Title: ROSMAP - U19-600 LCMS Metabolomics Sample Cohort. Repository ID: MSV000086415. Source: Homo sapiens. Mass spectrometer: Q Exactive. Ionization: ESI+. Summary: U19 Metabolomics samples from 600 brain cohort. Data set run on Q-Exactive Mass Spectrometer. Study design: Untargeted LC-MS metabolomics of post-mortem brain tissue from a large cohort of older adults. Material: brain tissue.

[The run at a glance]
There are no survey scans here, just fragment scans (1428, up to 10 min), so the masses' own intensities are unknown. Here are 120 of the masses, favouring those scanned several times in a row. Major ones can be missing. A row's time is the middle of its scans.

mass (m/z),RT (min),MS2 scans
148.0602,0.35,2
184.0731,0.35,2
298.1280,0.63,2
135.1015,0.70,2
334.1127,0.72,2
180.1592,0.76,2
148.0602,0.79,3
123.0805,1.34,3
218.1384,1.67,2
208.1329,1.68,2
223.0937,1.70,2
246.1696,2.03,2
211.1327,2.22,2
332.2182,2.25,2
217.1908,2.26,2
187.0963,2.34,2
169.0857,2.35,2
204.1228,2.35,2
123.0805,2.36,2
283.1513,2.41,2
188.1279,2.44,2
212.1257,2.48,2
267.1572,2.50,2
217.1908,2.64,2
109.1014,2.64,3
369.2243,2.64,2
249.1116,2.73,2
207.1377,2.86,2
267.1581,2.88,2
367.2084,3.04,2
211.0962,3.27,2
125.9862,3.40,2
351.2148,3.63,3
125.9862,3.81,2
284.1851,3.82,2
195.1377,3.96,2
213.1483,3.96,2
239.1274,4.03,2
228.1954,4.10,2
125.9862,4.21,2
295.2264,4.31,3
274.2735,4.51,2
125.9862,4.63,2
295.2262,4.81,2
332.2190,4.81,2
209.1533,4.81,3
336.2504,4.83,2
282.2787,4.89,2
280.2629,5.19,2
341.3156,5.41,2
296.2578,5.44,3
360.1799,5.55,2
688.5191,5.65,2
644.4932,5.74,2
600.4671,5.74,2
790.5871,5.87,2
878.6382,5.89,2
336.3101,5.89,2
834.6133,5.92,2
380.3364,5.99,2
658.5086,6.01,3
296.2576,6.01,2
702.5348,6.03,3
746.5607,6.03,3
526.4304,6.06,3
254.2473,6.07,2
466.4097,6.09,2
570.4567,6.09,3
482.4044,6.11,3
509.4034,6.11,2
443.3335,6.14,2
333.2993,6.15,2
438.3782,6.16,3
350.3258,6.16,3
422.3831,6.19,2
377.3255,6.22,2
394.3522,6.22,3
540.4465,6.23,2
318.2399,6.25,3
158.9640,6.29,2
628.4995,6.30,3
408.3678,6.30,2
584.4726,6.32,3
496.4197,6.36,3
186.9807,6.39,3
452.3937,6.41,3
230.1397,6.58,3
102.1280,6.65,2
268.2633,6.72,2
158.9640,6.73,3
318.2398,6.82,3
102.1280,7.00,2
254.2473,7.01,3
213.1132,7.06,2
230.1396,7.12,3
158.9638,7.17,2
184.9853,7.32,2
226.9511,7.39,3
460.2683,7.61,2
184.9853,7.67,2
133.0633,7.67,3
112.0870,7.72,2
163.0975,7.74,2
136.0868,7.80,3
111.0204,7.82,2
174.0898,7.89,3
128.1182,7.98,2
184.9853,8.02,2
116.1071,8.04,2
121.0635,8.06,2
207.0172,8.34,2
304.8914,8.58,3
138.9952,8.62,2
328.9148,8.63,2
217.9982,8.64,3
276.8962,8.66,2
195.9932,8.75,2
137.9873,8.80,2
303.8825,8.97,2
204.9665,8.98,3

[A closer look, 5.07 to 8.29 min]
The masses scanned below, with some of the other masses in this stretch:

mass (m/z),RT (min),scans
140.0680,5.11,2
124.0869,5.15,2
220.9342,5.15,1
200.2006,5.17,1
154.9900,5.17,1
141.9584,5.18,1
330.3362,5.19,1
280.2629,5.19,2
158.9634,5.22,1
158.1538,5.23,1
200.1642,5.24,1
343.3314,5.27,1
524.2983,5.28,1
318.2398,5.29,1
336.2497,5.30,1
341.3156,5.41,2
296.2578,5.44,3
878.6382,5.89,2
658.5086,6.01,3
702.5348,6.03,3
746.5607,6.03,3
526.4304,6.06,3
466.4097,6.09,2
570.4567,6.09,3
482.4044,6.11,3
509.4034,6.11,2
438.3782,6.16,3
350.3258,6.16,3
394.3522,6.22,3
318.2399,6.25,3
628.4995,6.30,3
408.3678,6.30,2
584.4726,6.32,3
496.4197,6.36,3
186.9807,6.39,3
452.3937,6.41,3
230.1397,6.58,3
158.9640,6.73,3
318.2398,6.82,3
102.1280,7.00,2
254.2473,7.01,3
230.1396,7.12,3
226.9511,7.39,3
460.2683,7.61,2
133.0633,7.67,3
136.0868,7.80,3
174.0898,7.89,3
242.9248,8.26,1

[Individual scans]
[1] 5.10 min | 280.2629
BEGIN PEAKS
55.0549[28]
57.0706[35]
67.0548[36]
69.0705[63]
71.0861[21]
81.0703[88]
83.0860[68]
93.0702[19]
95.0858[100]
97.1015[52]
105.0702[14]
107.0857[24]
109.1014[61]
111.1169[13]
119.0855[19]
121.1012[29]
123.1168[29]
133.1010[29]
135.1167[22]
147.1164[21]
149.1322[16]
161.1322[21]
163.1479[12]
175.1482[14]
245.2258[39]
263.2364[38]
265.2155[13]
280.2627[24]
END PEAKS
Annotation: A weak lead: FA 18:2 amide, C18H33NO, [M+H]+. Confidence 0.66.
Peaks: 280.2627 C18H34NO+ (precursor); 263.2364 C18H31O+ loss of NH3; 245.2258 C18H29+ loss of H2O + NH3; 163.1479 C12H19+; 149.1322 C11H17+; 147.1164 C11H15+; 135.1167 C10H15+; 133.1010 C10H13+; 123.1168 C9H15+; 121.1012 C9H13+; 119.0855 C9H11+; 111.1169 C8H15+; 109.1014 C8H13+; 107.0857 C8H11+; 105.0702 C8H9+; 97.1015 C7H13+; 95.0858 C7H11+; 93.0702 C7H9+; 83.0860 C6H11+; 81.0703 C6H9+; 71.0861 C5H11+; 69.0705 C5H9+; 67.0548 C5H7+; 57.0706 C4H9+; 55.0549 C4H7+

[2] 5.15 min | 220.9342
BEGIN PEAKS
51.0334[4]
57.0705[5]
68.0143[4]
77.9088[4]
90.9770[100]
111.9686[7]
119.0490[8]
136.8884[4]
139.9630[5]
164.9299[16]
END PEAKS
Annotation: Reads as inorganic or metal-containing ion. Confidence 0.80.

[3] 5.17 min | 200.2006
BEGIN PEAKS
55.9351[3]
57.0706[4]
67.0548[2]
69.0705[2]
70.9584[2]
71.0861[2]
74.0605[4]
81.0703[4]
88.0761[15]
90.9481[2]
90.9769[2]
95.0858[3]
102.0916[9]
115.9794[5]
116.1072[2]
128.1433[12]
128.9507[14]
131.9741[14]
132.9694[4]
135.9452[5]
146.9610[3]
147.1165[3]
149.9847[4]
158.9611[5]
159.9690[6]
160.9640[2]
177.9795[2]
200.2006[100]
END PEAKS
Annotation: C12H26NO+; most likely C12H25NO as [M+H]+. No structure assigned.

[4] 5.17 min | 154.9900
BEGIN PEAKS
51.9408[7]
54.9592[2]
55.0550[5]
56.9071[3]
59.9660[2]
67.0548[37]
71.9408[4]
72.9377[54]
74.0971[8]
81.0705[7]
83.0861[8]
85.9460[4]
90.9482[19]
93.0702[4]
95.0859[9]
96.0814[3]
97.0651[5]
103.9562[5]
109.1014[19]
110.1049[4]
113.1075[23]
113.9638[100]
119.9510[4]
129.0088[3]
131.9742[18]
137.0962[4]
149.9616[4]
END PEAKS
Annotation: Likely iron adduct ion: FeC4H7N2O+. Confidence 0.94.

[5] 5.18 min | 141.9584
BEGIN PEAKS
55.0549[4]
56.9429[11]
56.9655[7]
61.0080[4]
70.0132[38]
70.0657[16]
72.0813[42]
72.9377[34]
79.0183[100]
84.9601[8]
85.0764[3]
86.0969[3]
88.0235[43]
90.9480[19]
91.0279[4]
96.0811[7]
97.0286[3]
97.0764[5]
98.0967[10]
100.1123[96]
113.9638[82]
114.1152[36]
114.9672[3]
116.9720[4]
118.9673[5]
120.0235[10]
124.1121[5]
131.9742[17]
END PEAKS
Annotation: Likely iron adduct ion: FeC3H4NO2+. A better scan would help confirm this. Confidence 0.94.

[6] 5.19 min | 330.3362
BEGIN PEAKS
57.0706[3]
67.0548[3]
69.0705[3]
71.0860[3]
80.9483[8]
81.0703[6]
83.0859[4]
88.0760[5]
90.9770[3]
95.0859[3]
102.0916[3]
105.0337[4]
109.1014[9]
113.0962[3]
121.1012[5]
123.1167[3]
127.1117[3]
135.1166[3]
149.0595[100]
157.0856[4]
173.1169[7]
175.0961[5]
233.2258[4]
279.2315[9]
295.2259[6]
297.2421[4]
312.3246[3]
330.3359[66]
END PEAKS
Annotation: The ion is C20H44NO2+. A better scan would help confirm this.

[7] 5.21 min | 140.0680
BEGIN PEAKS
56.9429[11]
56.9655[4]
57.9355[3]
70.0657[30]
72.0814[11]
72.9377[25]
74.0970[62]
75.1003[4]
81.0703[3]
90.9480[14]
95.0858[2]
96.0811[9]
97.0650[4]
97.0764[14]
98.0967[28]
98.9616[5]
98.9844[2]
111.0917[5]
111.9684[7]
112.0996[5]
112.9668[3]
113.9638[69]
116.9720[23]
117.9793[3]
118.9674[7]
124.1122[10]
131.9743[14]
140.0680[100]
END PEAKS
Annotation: Best ion formula, uncertain: C5H11NNaO2+. May be an in-source fragment. Much of the strong signal is not assigned to this ion.

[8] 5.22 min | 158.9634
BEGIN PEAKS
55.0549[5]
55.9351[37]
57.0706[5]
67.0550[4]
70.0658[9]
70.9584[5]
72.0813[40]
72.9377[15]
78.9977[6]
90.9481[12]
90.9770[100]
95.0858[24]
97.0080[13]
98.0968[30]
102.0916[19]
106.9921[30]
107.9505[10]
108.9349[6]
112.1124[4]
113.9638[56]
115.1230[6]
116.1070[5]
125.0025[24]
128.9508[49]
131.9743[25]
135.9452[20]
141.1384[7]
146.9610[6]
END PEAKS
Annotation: No confident match or formula.

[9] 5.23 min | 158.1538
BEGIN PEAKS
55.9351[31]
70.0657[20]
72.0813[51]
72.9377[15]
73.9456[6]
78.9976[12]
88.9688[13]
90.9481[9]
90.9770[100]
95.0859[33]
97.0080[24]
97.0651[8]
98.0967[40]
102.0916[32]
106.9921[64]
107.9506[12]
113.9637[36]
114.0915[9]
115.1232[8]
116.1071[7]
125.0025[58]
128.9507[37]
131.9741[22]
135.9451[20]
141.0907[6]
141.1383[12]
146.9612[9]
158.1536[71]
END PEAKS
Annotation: Best ion formula, uncertain: C9H20NO+. Much of the strong signal is not assigned to this ion.

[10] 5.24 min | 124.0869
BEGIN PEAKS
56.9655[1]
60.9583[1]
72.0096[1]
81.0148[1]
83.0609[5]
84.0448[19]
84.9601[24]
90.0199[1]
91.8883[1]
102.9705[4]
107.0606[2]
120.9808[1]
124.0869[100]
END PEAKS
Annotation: Best ion formula, uncertain: C6H10N3+. A better scan would help confirm this.

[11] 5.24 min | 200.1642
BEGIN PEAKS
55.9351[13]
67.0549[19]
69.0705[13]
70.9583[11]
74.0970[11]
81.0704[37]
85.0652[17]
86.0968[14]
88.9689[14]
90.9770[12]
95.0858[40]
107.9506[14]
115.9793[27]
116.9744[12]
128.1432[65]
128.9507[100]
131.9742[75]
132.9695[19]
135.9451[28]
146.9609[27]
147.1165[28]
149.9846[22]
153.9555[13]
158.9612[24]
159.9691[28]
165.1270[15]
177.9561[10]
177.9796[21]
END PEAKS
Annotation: Best ion formula, uncertain: C11H22NO2+. A better scan would help confirm this. Much of the strong signal is not assigned to this ion.

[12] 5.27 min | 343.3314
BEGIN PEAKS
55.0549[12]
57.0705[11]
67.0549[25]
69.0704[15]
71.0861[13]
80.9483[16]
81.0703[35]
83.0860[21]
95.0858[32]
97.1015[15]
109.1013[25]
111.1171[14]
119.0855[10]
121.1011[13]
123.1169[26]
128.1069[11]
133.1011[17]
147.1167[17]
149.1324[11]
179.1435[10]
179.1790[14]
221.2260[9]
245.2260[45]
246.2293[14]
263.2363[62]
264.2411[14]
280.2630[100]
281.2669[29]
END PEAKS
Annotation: Fragments with one fitting formula: 133.1011 C10H13+, 128.1069 C7H14NO+, 123.1169 C9H15+, 121.1011 C9H13+, 119.0855 C9H11+, 111.1171 C8H15+, 109.1013 C8H13+, 97.1015 C7H13+, 95.0858 C7H11+, 83.0860 C6H11+, 81.0703 C6H9+, 71.0861 C5H11+.

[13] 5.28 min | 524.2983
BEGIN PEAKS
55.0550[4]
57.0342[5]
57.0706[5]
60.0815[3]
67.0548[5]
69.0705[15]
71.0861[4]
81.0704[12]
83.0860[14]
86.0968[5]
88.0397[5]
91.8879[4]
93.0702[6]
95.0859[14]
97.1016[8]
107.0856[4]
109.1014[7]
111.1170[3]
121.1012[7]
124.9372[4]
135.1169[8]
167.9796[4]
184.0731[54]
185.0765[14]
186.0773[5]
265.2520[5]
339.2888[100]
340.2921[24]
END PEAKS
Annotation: C24H47NO9P+; most likely C24H46NO9P as [M+H]+. No structure assigned. Confidence 0.91.
Peaks: 339.2888 C21H39O3+; 265.2520 C18H33O+; 184.0731 C5H15NO4P+; 135.1169 C10H15+; 121.1012 C9H13+; 109.1014 C8H13+; 97.1016 C7H13+; 95.0859 C7H11+; 93.0702 C7H9+; 88.0397 C3H6NO2+; 86.0968 C5H12N+; 83.0860 C6H11+; 81.0704 C6H9+; 71.0861 C5H11+; 69.0705 C5H9+; 67.0548 C5H7+; 57.0706 C4H9+; 57.0342 C3H5O+; 55.0550 C4H7+

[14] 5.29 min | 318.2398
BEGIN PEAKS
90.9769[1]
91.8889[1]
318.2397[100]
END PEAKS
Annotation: The ion is C18H33NNaO2+. This ion alone may not settle the call.

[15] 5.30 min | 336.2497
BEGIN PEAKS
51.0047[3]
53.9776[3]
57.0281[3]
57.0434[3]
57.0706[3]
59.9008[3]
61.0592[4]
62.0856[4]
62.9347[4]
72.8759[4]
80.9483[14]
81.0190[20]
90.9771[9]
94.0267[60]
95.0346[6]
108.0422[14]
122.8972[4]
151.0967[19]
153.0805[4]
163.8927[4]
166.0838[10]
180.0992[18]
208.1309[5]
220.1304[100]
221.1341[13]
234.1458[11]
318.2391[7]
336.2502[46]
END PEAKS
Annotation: C18H35NNaO3+; most likely C18H35NO3 as [M+Na]+. No structure assigned. A better scan would help confirm this. Confidence 0.74.
Peaks: 336.2502 C18H35NNaO3+ (precursor); 234.1458 C12H21NNaO2+; 220.1304 C11H19NNaO2+; 208.1309 C10H19NNaO2+; 180.0992 C8H15NNaO2+; 166.0838 C7H13NNaO2+; 108.0422 C4H7NNaO+; 94.0267 C3H5NNaO+

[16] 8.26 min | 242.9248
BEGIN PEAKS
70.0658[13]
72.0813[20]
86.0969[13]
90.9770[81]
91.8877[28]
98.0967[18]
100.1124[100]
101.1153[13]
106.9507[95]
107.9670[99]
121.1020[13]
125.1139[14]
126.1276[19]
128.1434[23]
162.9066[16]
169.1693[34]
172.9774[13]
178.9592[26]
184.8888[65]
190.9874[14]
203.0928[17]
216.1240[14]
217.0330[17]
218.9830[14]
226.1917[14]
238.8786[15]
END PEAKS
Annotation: Reads as inorganic or metal-containing ion. Confidence 0.80.

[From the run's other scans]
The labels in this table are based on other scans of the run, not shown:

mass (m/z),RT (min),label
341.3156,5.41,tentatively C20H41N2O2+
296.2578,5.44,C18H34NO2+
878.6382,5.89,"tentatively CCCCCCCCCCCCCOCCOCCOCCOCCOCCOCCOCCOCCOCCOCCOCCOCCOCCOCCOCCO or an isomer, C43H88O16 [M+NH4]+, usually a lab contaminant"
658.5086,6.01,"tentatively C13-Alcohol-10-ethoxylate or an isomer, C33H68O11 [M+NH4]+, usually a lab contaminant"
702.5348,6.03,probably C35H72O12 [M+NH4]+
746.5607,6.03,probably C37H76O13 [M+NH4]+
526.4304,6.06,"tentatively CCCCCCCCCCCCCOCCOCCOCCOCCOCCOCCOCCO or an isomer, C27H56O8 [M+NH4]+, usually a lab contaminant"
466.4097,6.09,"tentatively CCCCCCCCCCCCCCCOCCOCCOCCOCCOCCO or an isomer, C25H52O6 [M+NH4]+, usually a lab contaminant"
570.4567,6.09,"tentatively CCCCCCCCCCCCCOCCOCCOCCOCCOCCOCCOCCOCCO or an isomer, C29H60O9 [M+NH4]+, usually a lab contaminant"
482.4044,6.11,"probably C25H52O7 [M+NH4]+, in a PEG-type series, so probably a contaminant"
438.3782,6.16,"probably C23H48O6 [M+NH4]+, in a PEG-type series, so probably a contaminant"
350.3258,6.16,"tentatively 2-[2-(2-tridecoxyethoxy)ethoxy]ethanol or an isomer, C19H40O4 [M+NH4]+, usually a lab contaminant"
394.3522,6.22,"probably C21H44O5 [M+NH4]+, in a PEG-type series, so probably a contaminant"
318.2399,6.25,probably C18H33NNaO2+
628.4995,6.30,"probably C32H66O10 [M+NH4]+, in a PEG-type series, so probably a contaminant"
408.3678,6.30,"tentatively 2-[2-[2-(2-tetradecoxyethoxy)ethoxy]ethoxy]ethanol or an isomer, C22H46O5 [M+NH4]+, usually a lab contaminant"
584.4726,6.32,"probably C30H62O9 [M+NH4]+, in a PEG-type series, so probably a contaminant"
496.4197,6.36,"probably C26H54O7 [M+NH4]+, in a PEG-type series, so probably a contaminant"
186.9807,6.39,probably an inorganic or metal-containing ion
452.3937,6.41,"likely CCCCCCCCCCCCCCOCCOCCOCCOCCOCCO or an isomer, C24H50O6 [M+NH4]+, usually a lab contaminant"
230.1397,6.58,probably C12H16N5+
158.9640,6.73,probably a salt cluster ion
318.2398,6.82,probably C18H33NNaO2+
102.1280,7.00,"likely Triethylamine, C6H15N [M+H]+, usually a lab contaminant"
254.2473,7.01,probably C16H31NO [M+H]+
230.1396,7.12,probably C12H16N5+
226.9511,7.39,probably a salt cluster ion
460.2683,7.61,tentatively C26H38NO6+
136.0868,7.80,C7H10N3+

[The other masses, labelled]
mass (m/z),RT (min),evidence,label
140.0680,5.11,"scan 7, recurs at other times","tentatively C5H11NNaO2+ (the spectrum may be mixed) (perhaps background, or a peak's tail)"
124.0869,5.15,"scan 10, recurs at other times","tentatively C6H10N3+ (perhaps background, or a peak's tail)"
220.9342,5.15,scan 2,probably an inorganic or metal-containing ion
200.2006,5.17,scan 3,probably C12H25NO [M+H]+
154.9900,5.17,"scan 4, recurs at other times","probably an iron adduct ion (perhaps background, or a peak's tail)"
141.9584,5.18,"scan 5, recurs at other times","probably an iron adduct ion (perhaps background, or a peak's tail)"
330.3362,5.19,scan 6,probably C20H44NO2+
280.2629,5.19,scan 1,"tentatively FA 18:2 amide, C18H33NO [M+H]+"
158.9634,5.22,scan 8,unassigned
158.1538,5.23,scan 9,tentatively C9H20NO+ (the spectrum may be mixed)
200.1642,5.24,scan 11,tentatively C11H22NO2+ (the spectrum may be mixed)
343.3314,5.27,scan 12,unassigned
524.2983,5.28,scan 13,probably C24H46NO9P [M+H]+
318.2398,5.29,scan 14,probably C18H33NNaO2+
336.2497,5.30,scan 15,probably C18H35NO3 [M+Na]+
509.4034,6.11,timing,"probably [M+H]+ of the molecule that gives 526.4304 (tentatively CCCCCCCCCCCCCOCCOCCOCCOCCOCCOCCOCCO or an isomer), usually a lab contaminant"
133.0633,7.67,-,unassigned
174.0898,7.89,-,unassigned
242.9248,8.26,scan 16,probably an inorganic or metal-containing ion

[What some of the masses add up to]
- At 6.06 min, 2 masses probably come from one molecule, tentatively CCCCCCCCCCCCCOCCOCCOCCOCCOCCOCCOCCO or an isomer (C27H56O8), usually a lab contaminant: 526.4304 [M+NH4]+ and 509.4034 [M+H]+.